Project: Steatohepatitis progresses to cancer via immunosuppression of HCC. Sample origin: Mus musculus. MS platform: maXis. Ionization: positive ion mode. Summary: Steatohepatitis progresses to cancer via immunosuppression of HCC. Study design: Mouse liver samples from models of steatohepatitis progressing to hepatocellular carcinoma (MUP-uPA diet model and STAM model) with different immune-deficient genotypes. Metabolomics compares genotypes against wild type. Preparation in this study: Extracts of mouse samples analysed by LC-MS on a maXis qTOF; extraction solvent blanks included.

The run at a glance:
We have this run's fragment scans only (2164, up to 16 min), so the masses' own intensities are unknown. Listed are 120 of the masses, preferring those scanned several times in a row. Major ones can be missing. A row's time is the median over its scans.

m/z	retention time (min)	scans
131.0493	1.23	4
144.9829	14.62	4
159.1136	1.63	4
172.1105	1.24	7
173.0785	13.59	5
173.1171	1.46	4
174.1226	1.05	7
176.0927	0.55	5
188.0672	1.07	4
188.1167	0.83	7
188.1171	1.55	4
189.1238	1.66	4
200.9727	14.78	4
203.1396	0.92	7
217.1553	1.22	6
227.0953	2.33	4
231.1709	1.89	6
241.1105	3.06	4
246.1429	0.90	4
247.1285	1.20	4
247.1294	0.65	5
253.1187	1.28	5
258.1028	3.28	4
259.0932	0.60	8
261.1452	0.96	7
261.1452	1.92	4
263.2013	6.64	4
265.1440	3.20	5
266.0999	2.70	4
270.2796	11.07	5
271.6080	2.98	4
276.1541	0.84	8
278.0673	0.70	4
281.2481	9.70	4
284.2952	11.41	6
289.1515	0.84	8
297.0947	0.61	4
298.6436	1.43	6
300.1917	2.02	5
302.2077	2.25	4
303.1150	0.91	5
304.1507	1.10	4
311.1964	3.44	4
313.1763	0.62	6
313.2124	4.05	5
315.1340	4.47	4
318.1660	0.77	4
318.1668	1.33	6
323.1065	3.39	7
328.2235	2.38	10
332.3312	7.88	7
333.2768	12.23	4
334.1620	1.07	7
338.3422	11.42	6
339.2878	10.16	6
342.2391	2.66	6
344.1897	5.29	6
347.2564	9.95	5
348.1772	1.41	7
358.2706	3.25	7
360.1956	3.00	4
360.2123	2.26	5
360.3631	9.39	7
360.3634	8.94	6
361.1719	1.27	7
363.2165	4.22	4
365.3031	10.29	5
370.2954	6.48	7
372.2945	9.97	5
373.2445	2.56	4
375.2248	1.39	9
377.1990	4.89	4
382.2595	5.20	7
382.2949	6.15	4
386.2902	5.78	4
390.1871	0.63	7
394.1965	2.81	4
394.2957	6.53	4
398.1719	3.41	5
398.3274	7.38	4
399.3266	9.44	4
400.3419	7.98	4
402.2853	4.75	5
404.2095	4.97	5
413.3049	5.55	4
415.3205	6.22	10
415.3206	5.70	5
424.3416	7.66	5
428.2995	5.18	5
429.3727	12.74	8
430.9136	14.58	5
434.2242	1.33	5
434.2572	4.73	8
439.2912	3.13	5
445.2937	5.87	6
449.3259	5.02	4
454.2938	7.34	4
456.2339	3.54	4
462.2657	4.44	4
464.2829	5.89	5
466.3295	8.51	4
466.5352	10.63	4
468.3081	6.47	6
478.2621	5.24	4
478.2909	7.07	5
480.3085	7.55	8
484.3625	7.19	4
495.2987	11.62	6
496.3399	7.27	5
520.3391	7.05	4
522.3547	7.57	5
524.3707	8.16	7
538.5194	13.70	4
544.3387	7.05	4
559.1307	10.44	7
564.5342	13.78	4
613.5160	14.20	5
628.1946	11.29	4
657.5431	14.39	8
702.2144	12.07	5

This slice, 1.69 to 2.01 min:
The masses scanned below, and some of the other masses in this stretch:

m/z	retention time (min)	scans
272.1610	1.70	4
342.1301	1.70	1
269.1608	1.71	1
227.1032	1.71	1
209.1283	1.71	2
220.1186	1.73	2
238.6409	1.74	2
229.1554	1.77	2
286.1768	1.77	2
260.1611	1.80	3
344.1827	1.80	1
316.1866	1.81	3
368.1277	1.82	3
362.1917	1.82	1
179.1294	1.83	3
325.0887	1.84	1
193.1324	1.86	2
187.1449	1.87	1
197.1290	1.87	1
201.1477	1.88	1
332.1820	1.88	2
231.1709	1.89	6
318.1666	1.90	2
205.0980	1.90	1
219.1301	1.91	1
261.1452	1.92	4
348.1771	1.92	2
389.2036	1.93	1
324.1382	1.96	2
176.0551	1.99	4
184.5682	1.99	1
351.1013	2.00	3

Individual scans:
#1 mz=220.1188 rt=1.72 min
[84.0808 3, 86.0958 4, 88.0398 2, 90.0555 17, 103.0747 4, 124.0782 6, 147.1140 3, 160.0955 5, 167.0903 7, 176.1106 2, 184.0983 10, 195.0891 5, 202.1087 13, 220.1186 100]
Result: [M+H]+ of C9H17NO5; best candidate, uncertain: pantothenic acid, CC(C)(CO)C(O)C(=O)NCCC(=O)O. (p = 0.57).
Possible structures for C9H17NO5 [M+H]+ (probability): 57% pantothenic acid, CC(C)(CO)C(O)C(=O)NCCC(=O)O | 5% 2-[(2,4-dihydroxy-3,3-dimethylbutanoyl)amino]propanoic acid, CC(NC(=O)C(O)C(C)(C)CO)C(=O)O | 38% not listed
Peaks: 84.0808 C5H10N+ (loss of C4H8O5) | 86.0958 C5H12N+ (loss of C4H6O5) | 88.0398 C3H6NO2+ (loss of C6H12O3) | 90.0555 C3H8NO2+ (loss of C6H10O3) | 103.0747 C5H11O2+ (loss of C4H7NO3) | 160.0955 C7H14NO3+ (loss of C2H4O2) | 167.0903 C6H15O5+ (loss of C3H3N) | 184.0983 C9H14NO3+ (loss of 2 H2O) | 202.1087 C9H16NO4+ (loss of H2O) | 220.1186 C9H18NO5+ (precursor)

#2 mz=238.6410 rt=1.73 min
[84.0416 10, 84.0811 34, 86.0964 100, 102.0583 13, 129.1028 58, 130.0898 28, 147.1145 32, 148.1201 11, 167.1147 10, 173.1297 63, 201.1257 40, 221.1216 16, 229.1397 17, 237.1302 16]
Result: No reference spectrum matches. Formula: undetermined.

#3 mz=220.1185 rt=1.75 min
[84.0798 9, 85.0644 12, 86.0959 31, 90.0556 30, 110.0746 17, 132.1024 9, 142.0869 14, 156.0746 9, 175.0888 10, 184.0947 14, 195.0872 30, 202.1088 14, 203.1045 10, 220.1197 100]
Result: Tentative composition C9H18NO5+. (p = 0.87).
Possible structures for C9H17NO5 [M+H]+ (probability): 34% pantothenic acid, CC(C)(CO)C(O)C(=O)NCCC(=O)O | 66% not listed
Peaks: 84.0798 C5H10N+ (loss of C4H8O5) | 85.0644 C5H9O+ (loss of C4H9NO4) | 86.0959 C5H12N+ (loss of C4H6O5) | 90.0556 C3H8NO2+ (loss of C6H10O3) | 132.1024 C6H14NO2+ (loss of C3H4O3) | 142.0869 C7H12NO2+ (loss of C2H6O3) | 202.1088 C9H16NO4+ (loss of H2O) | 220.1197 C9H18NO5+ (precursor)

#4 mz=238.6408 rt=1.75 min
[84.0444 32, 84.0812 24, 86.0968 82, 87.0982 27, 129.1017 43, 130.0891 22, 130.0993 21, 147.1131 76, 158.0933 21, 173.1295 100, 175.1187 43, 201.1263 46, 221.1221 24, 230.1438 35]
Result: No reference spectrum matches. Formula: undetermined.

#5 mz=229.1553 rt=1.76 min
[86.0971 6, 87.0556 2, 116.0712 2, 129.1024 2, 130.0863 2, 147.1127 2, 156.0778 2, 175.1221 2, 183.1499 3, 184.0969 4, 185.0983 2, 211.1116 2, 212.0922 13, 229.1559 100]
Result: Ion C11H21N2O3+, likely [M+H]+ of C11H20N2O3; structure open. (p = 0.91). Class: Carboxylic acids and derivatives. This scan alone may not settle the call.
Peaks: 86.0971 C5H12N+ (loss of C6H9NO3) | 87.0556 C3H7N2O+ (loss of C8H14O2) | 116.0712 C5H10NO2+ (loss of C6H11NO) | 129.1024 C6H13N2O+ (loss of C5H8O2) | 130.0863 C6H12NO2+ (loss of C5H9NO) | 147.1127 C6H15N2O2+ (loss of C5H6O) | 175.1221 C11H15N2+ (loss of 3 H2O) | 183.1499 C10H19N2O+ (loss of CH2O2) | 184.0969 C9H14NO3+ (loss of C2H7N) | 229.1559 C11H21N2O3+ (precursor)

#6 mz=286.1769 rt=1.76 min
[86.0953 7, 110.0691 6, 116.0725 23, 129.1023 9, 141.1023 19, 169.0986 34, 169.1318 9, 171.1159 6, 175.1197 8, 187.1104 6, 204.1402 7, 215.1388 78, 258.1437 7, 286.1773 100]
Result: Ion C13H24N3O4+, likely [M+H]+ of C13H23N3O4; structure open. This scan alone may not settle the call. (p = 0.71).
Possible structures for C13H23N3O4 [M+H]+ (probability): 18% CC(C)CC(N)C(=O)NCC(=O)N1CCCC1C(=O)O | 12% Ile-Gly-Pro, CCC(C)C(N)C(=O)NCC(=O)N1CCCC1C(=O)O | 6% Gly-Leu-Pro, CC(C)CC(NC(=O)CN)C(=O)N1CCCC1C(=O)O | 4% Gly-Ile-Pro, CCC(C)C(NC(=O)CN)C(=O)N1CCCC1C(=O)O | 60% not listed
Peaks: 86.0953 C5H12N+ | 116.0725 C5H10NO2+ (loss of C8H14N2O2) | 129.1023 C6H13N2O+ (loss of C7H11NO3) | 141.1023 C7H13N2O+ (loss of C6H11NO3) | 169.0986 C8H13N2O2+ (loss of C5H11NO2) | 215.1388 C10H19N2O3+ (loss of C3H5NO) | 258.1437 C11H20N3O4+ (loss of C2H4) | 286.1773 C13H24N3O4+ (precursor)

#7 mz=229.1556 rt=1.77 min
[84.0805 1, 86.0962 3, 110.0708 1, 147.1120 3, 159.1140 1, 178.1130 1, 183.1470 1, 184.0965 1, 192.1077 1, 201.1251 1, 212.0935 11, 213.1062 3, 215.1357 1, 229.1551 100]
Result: Composition C11H21N2O3+; not identified further. This scan alone may not settle the call.

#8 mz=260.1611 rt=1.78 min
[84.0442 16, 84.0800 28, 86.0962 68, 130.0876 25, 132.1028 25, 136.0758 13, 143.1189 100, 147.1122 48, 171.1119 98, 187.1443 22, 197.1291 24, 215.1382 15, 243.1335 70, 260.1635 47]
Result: Ion C11H22N3O4+, likely [M+H]+ of C11H21N3O4; structure open. (p = 0.84).
Peaks: 84.0442 C4H6NO+ (loss of C7H16N2O3) | 84.0800 C5H10N+ (loss of C6H12N2O4) | 86.0962 C5H12N+ (loss of C6H10N2O4) | 130.0876 C6H12NO2+ (loss of C5H10N2O2) | 132.1028 C6H14NO2+ (loss of C5H8N2O2) | 136.0758 C8H10NO+ | 143.1189 C7H15N2O+ (loss of C4H7NO3) | 147.1122 C6H15N2O2+ (loss of C5H7NO2) | 171.1119 C8H15N2O2+ (loss of C3H7NO2) | 187.1443 C9H19N2O2+ (loss of C2H3NO2) | 197.1291 C10H17N2O2+ (loss of CH5NO2) | 215.1382 C10H19N2O3+ (loss of CH3NO) | 243.1335 C11H19N2O4+ (loss of NH3) | 260.1635 C11H22N3O4+ (precursor)

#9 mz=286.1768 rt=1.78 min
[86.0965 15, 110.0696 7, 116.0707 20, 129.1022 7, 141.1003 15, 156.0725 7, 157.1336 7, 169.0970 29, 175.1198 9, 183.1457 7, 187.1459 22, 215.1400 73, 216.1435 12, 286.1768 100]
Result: Ion C13H24N3O4+, likely [M+H]+ of C13H23N3O4; structure open. (p = 0.92).
Peaks: 86.0965 C5H12N+ | 116.0707 C5H10NO2+ (loss of C8H14N2O2) | 129.1022 C6H13N2O+ (loss of C7H11NO3) | 157.1336 C8H17N2O+ (loss of C5H7NO3) | 169.0970 C8H13N2O2+ (loss of C5H11NO2) | 187.1459 C9H19N2O2+ (loss of C4H5NO2) | 215.1400 C10H19N2O3+ (loss of C3H5NO) | 286.1768 C13H24N3O4+ (precursor)

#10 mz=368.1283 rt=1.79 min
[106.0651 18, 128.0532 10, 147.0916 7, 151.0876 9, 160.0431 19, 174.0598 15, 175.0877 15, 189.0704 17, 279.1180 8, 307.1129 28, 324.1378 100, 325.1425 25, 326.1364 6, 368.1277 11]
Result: [M+H]+ of C16H21N3O5S; a weak lead is CC1(C)SC(C(NC(=O)C(N)c2ccccc2)C(=O)O)NC1C(=O)O or something close to it. (p = 0.51). Class: Carboxylic acids and derivatives.
Peaks: 106.0651 C7H8N+ | 128.0532 C6H10NS+ | 147.0916 C9H11N2+ | 151.0876 C8H11N2O+ | 160.0431 C6H10NO2S+ | 174.0598 C7H12NO2S+ (loss of C9H10N2O3) | 175.0877 C10H11N2O+ (loss of C6H11NO4S) | 279.1180 C14H19N2O2S+ (loss of C2H3NO3) | 307.1129 C15H19N2O3S+ (loss of CH3NO2) | 324.1378 C15H22N3O3S+ (loss of CO2) | 368.1277 C16H22N3O5S+ (precursor)

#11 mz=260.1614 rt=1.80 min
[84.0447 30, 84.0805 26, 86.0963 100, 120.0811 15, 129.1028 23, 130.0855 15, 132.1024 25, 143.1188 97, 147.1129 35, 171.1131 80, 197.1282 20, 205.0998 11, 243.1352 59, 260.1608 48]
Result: Ion C11H22N3O4+, likely [M+H]+ of C11H21N3O4; structure open. (p = 0.85).
Peaks: 84.0447 C4H6NO+ (loss of C7H16N2O3) | 84.0805 C5H10N+ (loss of C6H12N2O4) | 86.0963 C5H12N+ (loss of C6H10N2O4) | 120.0811 C8H10N+ | 129.1028 C6H13N2O+ (loss of C5H9NO3) | 130.0855 C6H12NO2+ (loss of C5H10N2O2) | 132.1024 C6H14NO2+ (loss of C5H8N2O2) | 143.1188 C7H15N2O+ (loss of C4H7NO3) | 147.1129 C6H15N2O2+ (loss of C5H7NO2) | 171.1131 C8H15N2O2+ (loss of C3H7NO2) | 197.1282 C10H17N2O2+ (loss of CH5NO2) | 243.1352 C11H19N2O4+ (loss of NH3) | 260.1608 C11H22N3O4+ (precursor)

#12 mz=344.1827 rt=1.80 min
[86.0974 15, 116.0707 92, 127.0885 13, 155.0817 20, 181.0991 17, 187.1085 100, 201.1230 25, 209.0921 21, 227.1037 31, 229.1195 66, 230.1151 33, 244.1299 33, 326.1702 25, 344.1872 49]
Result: [M+H]+ of C15H25N3O6; a weak lead is Glu-Val-Pro, CC(C)C(NC(=O)C(N)CCC(=O)O)C(=O)N1CCCC1C(=O)O or something close to it. (p = 0.50).
Possible structures for C15H25N3O6 [M+H]+ (probability): 36% Glu-Val-Pro, CC(C)C(NC(=O)C(N)CCC(=O)O)C(=O)N1CCCC1C(=O)O | 3% Val-Glu-Pro, CC(C)C(N)C(=O)NC(CCC(=O)O)C(=O)N1CCCC1C(=O)O | 61% not listed
Peaks: 86.0974 C5H12N+ | 116.0707 C5H10NO2+ | 127.0885 C6H11N2O+ | 155.0817 C7H11N2O2+ (loss of C8H15NO4) | 181.0991 C9H13N2O2+ (loss of C6H13NO4) | 187.1085 C8H15N2O3+ (loss of C7H11NO3) | 201.1230 C9H17N2O3+ (loss of C6H9NO3) | 209.0921 C10H13N2O3+ (loss of C5H13NO3) | 227.1037 C10H15N2O4+ (loss of C5H11NO2) | 229.1195 C10H17N2O4+ (loss of C5H9NO2) | 230.1151 C9H16N3O4+ (loss of C6H10O2) | 244.1299 C10H18N3O4+ (loss of C5H8O2) | 326.1702 C15H24N3O5+ (loss of H2O)

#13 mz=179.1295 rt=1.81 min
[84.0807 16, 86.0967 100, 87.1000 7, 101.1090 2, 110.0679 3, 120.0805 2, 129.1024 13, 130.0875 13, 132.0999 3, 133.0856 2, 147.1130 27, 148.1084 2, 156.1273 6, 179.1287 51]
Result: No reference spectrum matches. Formula: undetermined. By mass alone: 86.0967 C5H12N+, 84.0807 C5H10N+. Possible markers: 86.0967 (leucine or isoleucine immonium), 84.0807 (lysine or pipecolate immonium).

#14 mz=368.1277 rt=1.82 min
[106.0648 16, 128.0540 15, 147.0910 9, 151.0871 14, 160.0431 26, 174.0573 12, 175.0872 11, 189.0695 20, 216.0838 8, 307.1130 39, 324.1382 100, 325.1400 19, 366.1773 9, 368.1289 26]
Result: Ion C16H22N3O5S+, likely [M+H]+ of C16H21N3O5S; structure open. (p = 0.97).
Possible structures for C16H21N3O5S [M+H]+ (probability): 51% CC1(C)SC(C(NC(=O)C(N)c2ccccc2)C(=O)O)NC1C(=O)O | 49% not listed
Peaks: 106.0648 C7H8N+ | 128.0540 C6H10NS+ | 147.0910 C9H11N2+ | 151.0871 C8H11N2O+ | 160.0431 C6H10NO2S+ | 174.0573 C7H12NO2S+ (loss of C9H10N2O3) | 175.0872 C10H11N2O+ (loss of C6H11NO4S) | 216.0838 C13H14NS+ (loss of C3H8N2O5) | 307.1130 C15H19N2O3S+ (loss of CH3NO2) | 324.1382 C15H22N3O3S+ (loss of CO2) | 368.1289 C16H22N3O5S+ (precursor)

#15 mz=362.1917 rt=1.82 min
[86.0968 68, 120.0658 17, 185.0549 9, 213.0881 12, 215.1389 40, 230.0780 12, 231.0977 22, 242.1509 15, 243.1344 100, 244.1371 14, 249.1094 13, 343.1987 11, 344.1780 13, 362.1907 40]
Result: Ion C15H28N3O7+, likely [M+H]+ of C15H27N3O7; structure open. (p = 0.97). Class: Polypeptides.
Peaks: 86.0968 C5H12N+ | 120.0658 C4H10NO3+ | 185.0549 C7H9N2O4+ (loss of C8H19NO3) | 213.0881 C9H13N2O4+ (loss of C6H15NO3) | 215.1389 C10H19N2O3+ (loss of C5H9NO4) | 230.0780 C8H12N3O5+ (loss of C7H16O2) | 231.0977 C9H15N2O5+ (loss of C6H13NO2) | 242.1509 C11H20N3O3+ (loss of C4H8O4) | 243.1344 C11H19N2O4+ (loss of C4H9NO3) | 249.1094 C9H17N2O6+ (loss of C6H11NO) | 362.1907 C15H28N3O7+ (precursor)

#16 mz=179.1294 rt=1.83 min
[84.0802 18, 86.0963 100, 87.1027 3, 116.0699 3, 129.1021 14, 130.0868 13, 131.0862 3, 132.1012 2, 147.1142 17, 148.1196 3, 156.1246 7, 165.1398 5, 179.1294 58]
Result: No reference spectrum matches. Formula: undetermined. By mass alone: 86.0963 C5H12N+, 84.0802 C5H10N+. Possible markers: 86.0963 (leucine or isoleucine immonium), 84.0802 (lysine or pipecolate immonium).

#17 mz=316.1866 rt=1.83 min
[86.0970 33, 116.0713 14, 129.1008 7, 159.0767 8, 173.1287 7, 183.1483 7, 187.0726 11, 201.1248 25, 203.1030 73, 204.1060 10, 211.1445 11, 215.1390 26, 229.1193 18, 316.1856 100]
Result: Ion C14H26N3O5+, likely [M+H]+ of C14H25N3O5; structure open. (p = 0.84).
Possible structures for C14H25N3O5 [M+H]+ (probability): 20% Ile-Pro-Ser, CCC(C)C(N)C(=O)N1CCCC1C(=O)NC(CO)C(=O)O | 14% Leu-Ser-Pro, CC(C)CC(N)C(=O)NC(CO)C(=O)N1CCCC1C(=O)O | 12% Ile-Ser-Pro, CCC(C)C(N)C(=O)NC(CO)C(=O)N1CCCC1C(=O)O | 4% Leu-Pro-Ser, CC(C)CC(N)C(=O)N1CCCC1C(=O)NC(CO)C(=O)O | 50% not listed
Peaks: 86.0970 C5H12N+ | 116.0713 C5H10NO2+ | 129.1008 C6H13N2O+ (loss of C8H13NO4) | 159.0767 C6H11N2O3+ (loss of C8H15NO2) | 173.1287 C8H17N2O2+ (loss of C6H9NO3) | 183.1483 C10H19N2O+ (loss of C4H7NO4) | 187.0726 C7H11N2O4+ (loss of C7H15NO) | 201.1248 C9H17N2O3+ (loss of C5H9NO2) | 203.1030 C8H15N2O4+ (loss of C6H11NO) | 211.1445 C11H19N2O2+ (loss of C3H7NO3) | 215.1390 C10H19N2O3+ (loss of C4H7NO2) | 229.1193 C10H17N2O4+ (loss of C4H9NO) | 316.1856 C14H26N3O5+ (precursor)

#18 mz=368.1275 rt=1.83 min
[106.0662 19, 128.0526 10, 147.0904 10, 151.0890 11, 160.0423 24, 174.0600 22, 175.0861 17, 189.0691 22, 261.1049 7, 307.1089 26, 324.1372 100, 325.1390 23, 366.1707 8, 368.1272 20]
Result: [M+H]+ of C16H21N3O5S; a weak lead is CC1(C)SC(C(NC(=O)C(N)c2ccccc2)C(=O)O)NC1C(=O)O or something close to it. (p = 0.50).
Peaks: 106.0662 C7H8N+ | 128.0526 C6H10NS+ | 147.0904 C9H11N2+ | 151.0890 C5H15N2OS+ | 160.0423 C6H10NO2S+ | 174.0600 C7H12NO2S+ (loss of C9H10N2O3) | 175.0861 C10H11N2O+ (loss of C6H11NO4S) | 261.1049 C14H17N2OS+ (loss of C2H5NO4) | 307.1089 C15H19N2O3S+ (loss of CH3NO2) | 324.1372 C15H22N3O3S+ (loss of CO2) | 368.1272 C16H22N3O5S+ (precursor)

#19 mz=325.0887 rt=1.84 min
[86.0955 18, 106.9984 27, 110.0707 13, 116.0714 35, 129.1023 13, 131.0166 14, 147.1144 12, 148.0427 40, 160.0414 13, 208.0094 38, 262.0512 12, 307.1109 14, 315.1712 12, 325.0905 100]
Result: Tentative composition C11H21N2O5S2+. (p = 0.58).
Peaks: 86.0955 C5H12N+ | 116.0714 C5H10NO2+ | 129.1023 C6H13N2O+ (loss of C5H8O4S2) | 131.0166 C5H7O2S+ (loss of C6H14N2O3S) | 147.1144 C6H15N2O2+ (loss of C5H6O3S2) | 148.0427 C5H10NO2S+ (loss of C6H11NO3S) | 160.0414 C6H10NO2S+ (loss of C5H11NO3S) | 208.0094 C6H10NO3S2+ (loss of C5H11NO2) | 325.0905 C11H21N2O5S2+ (precursor)

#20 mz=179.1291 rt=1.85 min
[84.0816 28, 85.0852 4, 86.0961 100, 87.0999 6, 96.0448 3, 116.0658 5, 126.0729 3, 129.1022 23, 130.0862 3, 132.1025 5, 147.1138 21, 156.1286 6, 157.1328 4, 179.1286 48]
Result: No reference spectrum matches. Formula: undetermined. By mass alone: 86.0961 C5H12N+, 84.0816 C5H10N+. Possible markers: 86.0961 (leucine or isoleucine immonium), 84.0816 (lysine or pipecolate immonium).

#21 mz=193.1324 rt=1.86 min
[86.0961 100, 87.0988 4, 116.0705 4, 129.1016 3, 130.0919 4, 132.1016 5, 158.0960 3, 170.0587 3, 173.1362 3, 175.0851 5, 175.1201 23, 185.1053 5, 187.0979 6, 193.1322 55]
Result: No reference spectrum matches. Tentative formulas, best first: C11H17N2O+, score 0.73. If right, neutral C11H16N2O, [M+H]+. By mass alone: 86.0961 C5H12N+. Possible markers: 86.0961 (leucine or isoleucine immonium).

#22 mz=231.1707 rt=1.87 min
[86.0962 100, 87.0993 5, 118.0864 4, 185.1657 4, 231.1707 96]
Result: [M+H]+ of C11H22N2O3; a weak lead is H-Ile-Val-OH, CCC(C)C(N)C(=O)NC(C(=O)O)C(C)C or something close to it. (p = 0.51). Class: Carboxylic acids and derivatives.
Peaks: 86.0962 C5H12N+ (loss of C6H11NO3) | 231.1707 C11H23N2O3+ (precursor)

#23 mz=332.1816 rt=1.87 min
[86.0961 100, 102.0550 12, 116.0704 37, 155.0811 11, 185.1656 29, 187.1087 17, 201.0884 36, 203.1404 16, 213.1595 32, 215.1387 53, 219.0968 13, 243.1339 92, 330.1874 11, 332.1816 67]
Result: Ion C14H26N3O6+, likely [M+H]+ of C14H25N3O6; structure open. (p = 0.95).
Peaks: 86.0961 C5H12N+ | 102.0550 C4H8NO2+ | 116.0704 C5H10NO2+ | 155.0811 C7H11N2O2+ (loss of C7H15NO4) | 185.1656 C10H21N2O+ (loss of C4H5NO5) | 187.1087 C8H15N2O3+ (loss of C6H11NO3) | 201.0884 C8H13N2O4+ (loss of C6H13NO2) | 203.1404 C9H19N2O3+ (loss of C5H7NO3) | 213.1595 C11H21N2O2+ (loss of C3H5NO4) | 215.1387 C10H19N2O3+ (loss of C4H7NO3) | 219.0968 C8H15N2O5+ (loss of C6H11NO) | 243.1339 C11H19N2O4+ (loss of C3H7NO2) | 332.1816 C14H26N3O6+ (precursor)

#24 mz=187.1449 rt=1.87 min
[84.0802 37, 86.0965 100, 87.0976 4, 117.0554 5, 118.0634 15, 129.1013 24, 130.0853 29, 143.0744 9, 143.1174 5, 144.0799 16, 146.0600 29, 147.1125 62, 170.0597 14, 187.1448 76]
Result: Tentative composition C9H19N2O2+. May be an in-source fragment. (p = 0.86).
Peaks: 84.0802 C5H10N+ (loss of C4H9NO2) | 86.0965 C5H12N+ (loss of C4H7NO2) | 129.1013 C6H13N2O+ (loss of C3H6O) | 130.0853 C6H12NO2+ (loss of C3H7N) | 143.1174 C7H15N2O+ (loss of C2H4O) | 147.1125 C6H15N2O2+ (loss of C3H4) | 187.1448 C9H19N2O2+ (precursor)

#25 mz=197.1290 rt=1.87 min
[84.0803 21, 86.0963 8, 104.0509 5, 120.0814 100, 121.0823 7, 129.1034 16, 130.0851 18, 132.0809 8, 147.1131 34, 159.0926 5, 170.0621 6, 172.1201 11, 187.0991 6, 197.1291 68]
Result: Tentative composition C10H17N2O2+. This scan alone may not settle the call. (p = 0.85).
Peaks: 84.0803 C5H10N+ (loss of C5H7NO2) | 86.0963 C5H12N+ (loss of C5H5NO2) | 104.0509 C7H6N+ | 120.0814 C8H10N+ (loss of C2H7NO2) | 129.1034 C6H13N2O+ (loss of C4H4O) | 130.0851 C6H12NO2+ (loss of C4H5N) | 132.0809 C9H10N+ | 147.1131 C6H15N2O2+ (loss of C4H2) | 197.1291 C10H17N2O2+ (precursor)

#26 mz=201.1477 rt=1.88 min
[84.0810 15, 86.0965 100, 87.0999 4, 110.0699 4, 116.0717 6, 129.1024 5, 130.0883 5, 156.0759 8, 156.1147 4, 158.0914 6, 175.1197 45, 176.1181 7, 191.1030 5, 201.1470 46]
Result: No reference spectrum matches. Formula: undetermined.

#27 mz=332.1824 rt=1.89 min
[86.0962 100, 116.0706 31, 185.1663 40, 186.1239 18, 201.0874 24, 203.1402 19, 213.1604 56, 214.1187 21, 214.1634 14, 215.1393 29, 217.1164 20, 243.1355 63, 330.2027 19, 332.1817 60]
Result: Ion C14H26N3O6+, likely [M+H]+ of C14H25N3O6; structure open. (p = 0.93).
Peaks: 86.0962 C5H12N+ | 116.0706 C5H10NO2+ | 185.1663 C10H21N2O+ (loss of C4H5NO5) | 186.1239 C8H16N3O2+ (loss of C6H10O4) | 201.0874 C8H13N2O4+ (loss of C6H13NO2) | 203.1402 C9H19N2O3+ (loss of C5H7NO3) | 213.1604 C11H21N2O2+ (loss of C3H5NO4) | 214.1187 C9H16N3O3+ (loss of C5H10O3) | 215.1393 C10H19N2O3+ (loss of C4H7NO3) | 217.1164 C9H17N2O4+ (loss of C5H9NO2) | 243.1355 C11H19N2O4+ (loss of C3H7NO2) | 332.1817 C14H26N3O6+ (precursor)

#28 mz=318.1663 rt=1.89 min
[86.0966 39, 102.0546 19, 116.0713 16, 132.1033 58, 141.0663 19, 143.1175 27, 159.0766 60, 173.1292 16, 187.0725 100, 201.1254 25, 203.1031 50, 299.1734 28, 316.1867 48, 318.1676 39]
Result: Ion C13H24N3O6+, likely [M+H]+ of C13H23N3O6; structure open. (p = 0.98).
Peaks: 86.0966 C5H12N+ | 102.0546 C4H8NO2+ | 116.0713 C5H10NO2+ | 132.1033 C6H14NO2+ (loss of C7H10N2O4) | 141.0663 C6H9N2O2+ (loss of C7H15NO4) | 143.1175 C7H15N2O+ (loss of C6H9NO5) | 159.0766 C6H11N2O3+ (loss of C7H13NO3) | 173.1292 C8H17N2O2+ (loss of C5H7NO4) | 187.0725 C7H11N2O4+ (loss of C6H13NO2) | 201.1254 C9H17N2O3+ (loss of C4H7NO3) | 203.1031 C8H15N2O4+ (loss of C5H9NO2) | 318.1676 C13H24N3O6+ (precursor)

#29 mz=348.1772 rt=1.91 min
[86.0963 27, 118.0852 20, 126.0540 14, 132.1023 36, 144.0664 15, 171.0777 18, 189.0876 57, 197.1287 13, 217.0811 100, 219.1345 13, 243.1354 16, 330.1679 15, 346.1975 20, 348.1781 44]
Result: Ion C14H26N3O7+, likely [M+H]+ of C14H25N3O7; structure open. (p = 0.96).
Peaks: 86.0963 C5H12N+ | 118.0852 C5H12NO2+ | 126.0540 C6H8NO2+ | 132.1023 C6H14NO2+ | 144.0664 C6H10NO3+ | 171.0777 C7H11N2O3+ (loss of C7H15NO4) | 189.0876 C7H13N2O4+ (loss of C7H13NO3) | 197.1287 C10H17N2O2+ (loss of C4H9NO5) | 217.0811 C8H13N2O5+ (loss of C6H13NO2) | 219.1345 C9H19N2O4+ (loss of C5H7NO3) | 243.1354 C11H19N2O4+ (loss of C3H7NO3) | 330.1679 C14H24N3O6+ (loss of H2O) | 348.1781 C14H26N3O7+ (precursor)

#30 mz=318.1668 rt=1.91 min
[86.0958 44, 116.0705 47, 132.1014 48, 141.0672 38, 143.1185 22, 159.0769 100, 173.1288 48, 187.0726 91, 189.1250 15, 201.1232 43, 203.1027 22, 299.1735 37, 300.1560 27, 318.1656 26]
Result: Ion C13H24N3O6+, likely [M+H]+ of C13H23N3O6; structure open. (p = 0.92).
Peaks: 86.0958 C5H12N+ | 116.0705 C5H10NO2+ | 132.1014 C6H14NO2+ (loss of C7H10N2O4) | 141.0672 C6H9N2O2+ (loss of C7H15NO4) | 143.1185 C7H15N2O+ (loss of C6H9NO5) | 159.0769 C6H11N2O3+ (loss of C7H13NO3) | 173.1288 C8H17N2O2+ (loss of C5H7NO4) | 187.0726 C7H11N2O4+ (loss of C6H13NO2) | 189.1250 C8H17N2O3+ (loss of C5H7NO3) | 201.1232 C9H17N2O3+ (loss of C4H7NO3) | 203.1027 C8H15N2O4+ (loss of C5H9NO2) | 300.1560 C13H22N3O5+ (loss of H2O) | 318.1656 C13H24N3O6+ (precursor)

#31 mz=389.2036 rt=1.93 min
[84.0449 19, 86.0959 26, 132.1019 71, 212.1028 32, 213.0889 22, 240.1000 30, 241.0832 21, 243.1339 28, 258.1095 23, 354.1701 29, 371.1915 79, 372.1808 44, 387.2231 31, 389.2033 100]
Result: Ion C16H29N4O7+, likely [M+H]+ of C16H28N4O7; structure open. (p = 0.99).
Peaks: 84.0449 C4H6NO+ | 86.0959 C5H12N+ | 132.1019 C6H14NO2+ | 212.1028 C9H14N3O3+ (loss of C7H15NO4) | 213.0889 C9H13N2O4+ (loss of C7H16N2O3) | 241.0832 C10H13N2O5+ (loss of C6H16N2O2) | 243.1339 C11H19N2O4+ (loss of C5H10N2O3) | 258.1095 C10H16N3O5+ (loss of C6H13NO2) | 354.1701 C16H24N3O6+ (loss of H2O + NH3) | 371.1915 C16H27N4O6+ (loss of H2O) | 372.1808 C16H26N3O7+ (loss of NH3) | 389.2033 C16H29N4O7+ (precursor)

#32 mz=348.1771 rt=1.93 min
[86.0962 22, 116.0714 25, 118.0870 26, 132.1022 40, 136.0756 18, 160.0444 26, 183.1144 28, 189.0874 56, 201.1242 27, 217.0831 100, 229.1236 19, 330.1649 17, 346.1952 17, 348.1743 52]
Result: Ion C14H26N3O7+, likely [M+H]+ of C14H25N3O7; structure open. (p = 0.94).
Peaks: 86.0962 C5H12N+ | 116.0714 C5H10NO2+ | 118.0870 C5H12NO2+ | 132.1022 C6H14NO2+ | 136.0756 C8H10NO+ | 183.1144 C9H15N2O2+ (loss of C5H11NO5) | 189.0874 C7H13N2O4+ (loss of C7H13NO3) | 201.1242 C9H17N2O3+ (loss of C5H9NO4) | 217.0831 C8H13N2O5+ (loss of C6H13NO2) | 330.1649 C14H24N3O6+ (loss of H2O) | 348.1743 C14H26N3O7+ (precursor)

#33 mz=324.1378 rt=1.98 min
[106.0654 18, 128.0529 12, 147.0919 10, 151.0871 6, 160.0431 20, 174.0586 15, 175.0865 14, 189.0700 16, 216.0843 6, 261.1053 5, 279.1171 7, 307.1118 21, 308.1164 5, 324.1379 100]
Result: Likely CC1(C)SC(CNC(=O)C(N)c2ccccc2)NC1C(=O)O (C15H21N3O3S, [M+H]+). (p = 0.70). Class: Carboxylic acids and derivatives.
Possible structures for C15H21N3O3S [M+H]+ (probability): 70% CC1(C)SC(CNC(=O)C(N)c2ccccc2)NC1C(=O)O | 30% not listed
Peaks: 106.0654 C7H8N+ | 128.0529 C6H10NS+ (loss of C9H12N2O3) | 147.0919 C9H11N2+ (loss of C6H11NO3S) | 151.0871 C8H11N2O+ (loss of C7H11NO2S) | 160.0431 C6H10NO2S+ (loss of C9H12N2O) | 174.0586 C7H12NO2S+ (loss of C8H10N2O) | 175.0865 C10H11N2O+ (loss of C5H11NO2S) | 189.0700 C7H13N2O2S+ (loss of C8H9NO) | 216.0843 C13H14NS+ (loss of C2H8N2O3) | 261.1053 C14H17N2OS+ (loss of CH5NO2) | 279.1171 C14H19N2O2S+ (loss of CH3NO) | 307.1118 C15H19N2O3S+ (loss of NH3) | 324.1379 C15H22N3O3S+ (precursor)

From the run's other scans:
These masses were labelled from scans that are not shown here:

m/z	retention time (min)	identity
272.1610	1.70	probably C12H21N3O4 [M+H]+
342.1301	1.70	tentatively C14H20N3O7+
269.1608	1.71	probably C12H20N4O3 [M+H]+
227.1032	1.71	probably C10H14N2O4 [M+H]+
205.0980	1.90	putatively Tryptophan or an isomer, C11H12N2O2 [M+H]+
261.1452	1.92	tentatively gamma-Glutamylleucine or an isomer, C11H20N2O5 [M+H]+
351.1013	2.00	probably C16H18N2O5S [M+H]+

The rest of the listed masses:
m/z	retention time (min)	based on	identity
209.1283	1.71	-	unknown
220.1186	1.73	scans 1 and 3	tentatively pantothenic acid, C9H17NO5 [M+H]+
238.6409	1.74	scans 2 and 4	unknown
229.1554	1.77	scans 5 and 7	probably C11H20N2O3 [M+H]+
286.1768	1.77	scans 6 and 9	probably C13H23N3O4 [M+H]+
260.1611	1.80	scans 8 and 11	probably C11H21N3O4 [M+H]+
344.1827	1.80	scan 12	tentatively Glu-Val-Pro or an isomer, C15H25N3O6 [M+H]+
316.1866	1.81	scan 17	probably C14H25N3O5 [M+H]+
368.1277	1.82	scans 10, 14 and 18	tentatively CC1(C)SC(C(NC(=O)C(N)c2ccccc2)C(=O)O)NC1C(=O)O or an isomer, C16H21N3O5S [M+H]+
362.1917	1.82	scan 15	probably C15H27N3O7 [M+H]+
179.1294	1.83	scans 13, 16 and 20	unknown
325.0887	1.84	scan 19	tentatively C11H21N2O5S2+
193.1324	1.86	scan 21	unknown
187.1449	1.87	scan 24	tentatively C9H19N2O2+
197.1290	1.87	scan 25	tentatively C10H17N2O2+
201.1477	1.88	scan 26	unknown
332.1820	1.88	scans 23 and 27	probably C14H25N3O6 [M+H]+
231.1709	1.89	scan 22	tentatively H-Ile-Val-OH or an isomer, C11H22N2O3 [M+H]+
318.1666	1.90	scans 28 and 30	probably C13H23N3O6 [M+H]+
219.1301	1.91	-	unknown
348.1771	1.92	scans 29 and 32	probably C14H25N3O7 [M+H]+
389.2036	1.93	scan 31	probably C16H28N4O7 [M+H]+
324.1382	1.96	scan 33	likely CC1(C)SC(CNC(=O)C(N)c2ccccc2)NC1C(=O)O, C15H21N3O3S [M+H]+
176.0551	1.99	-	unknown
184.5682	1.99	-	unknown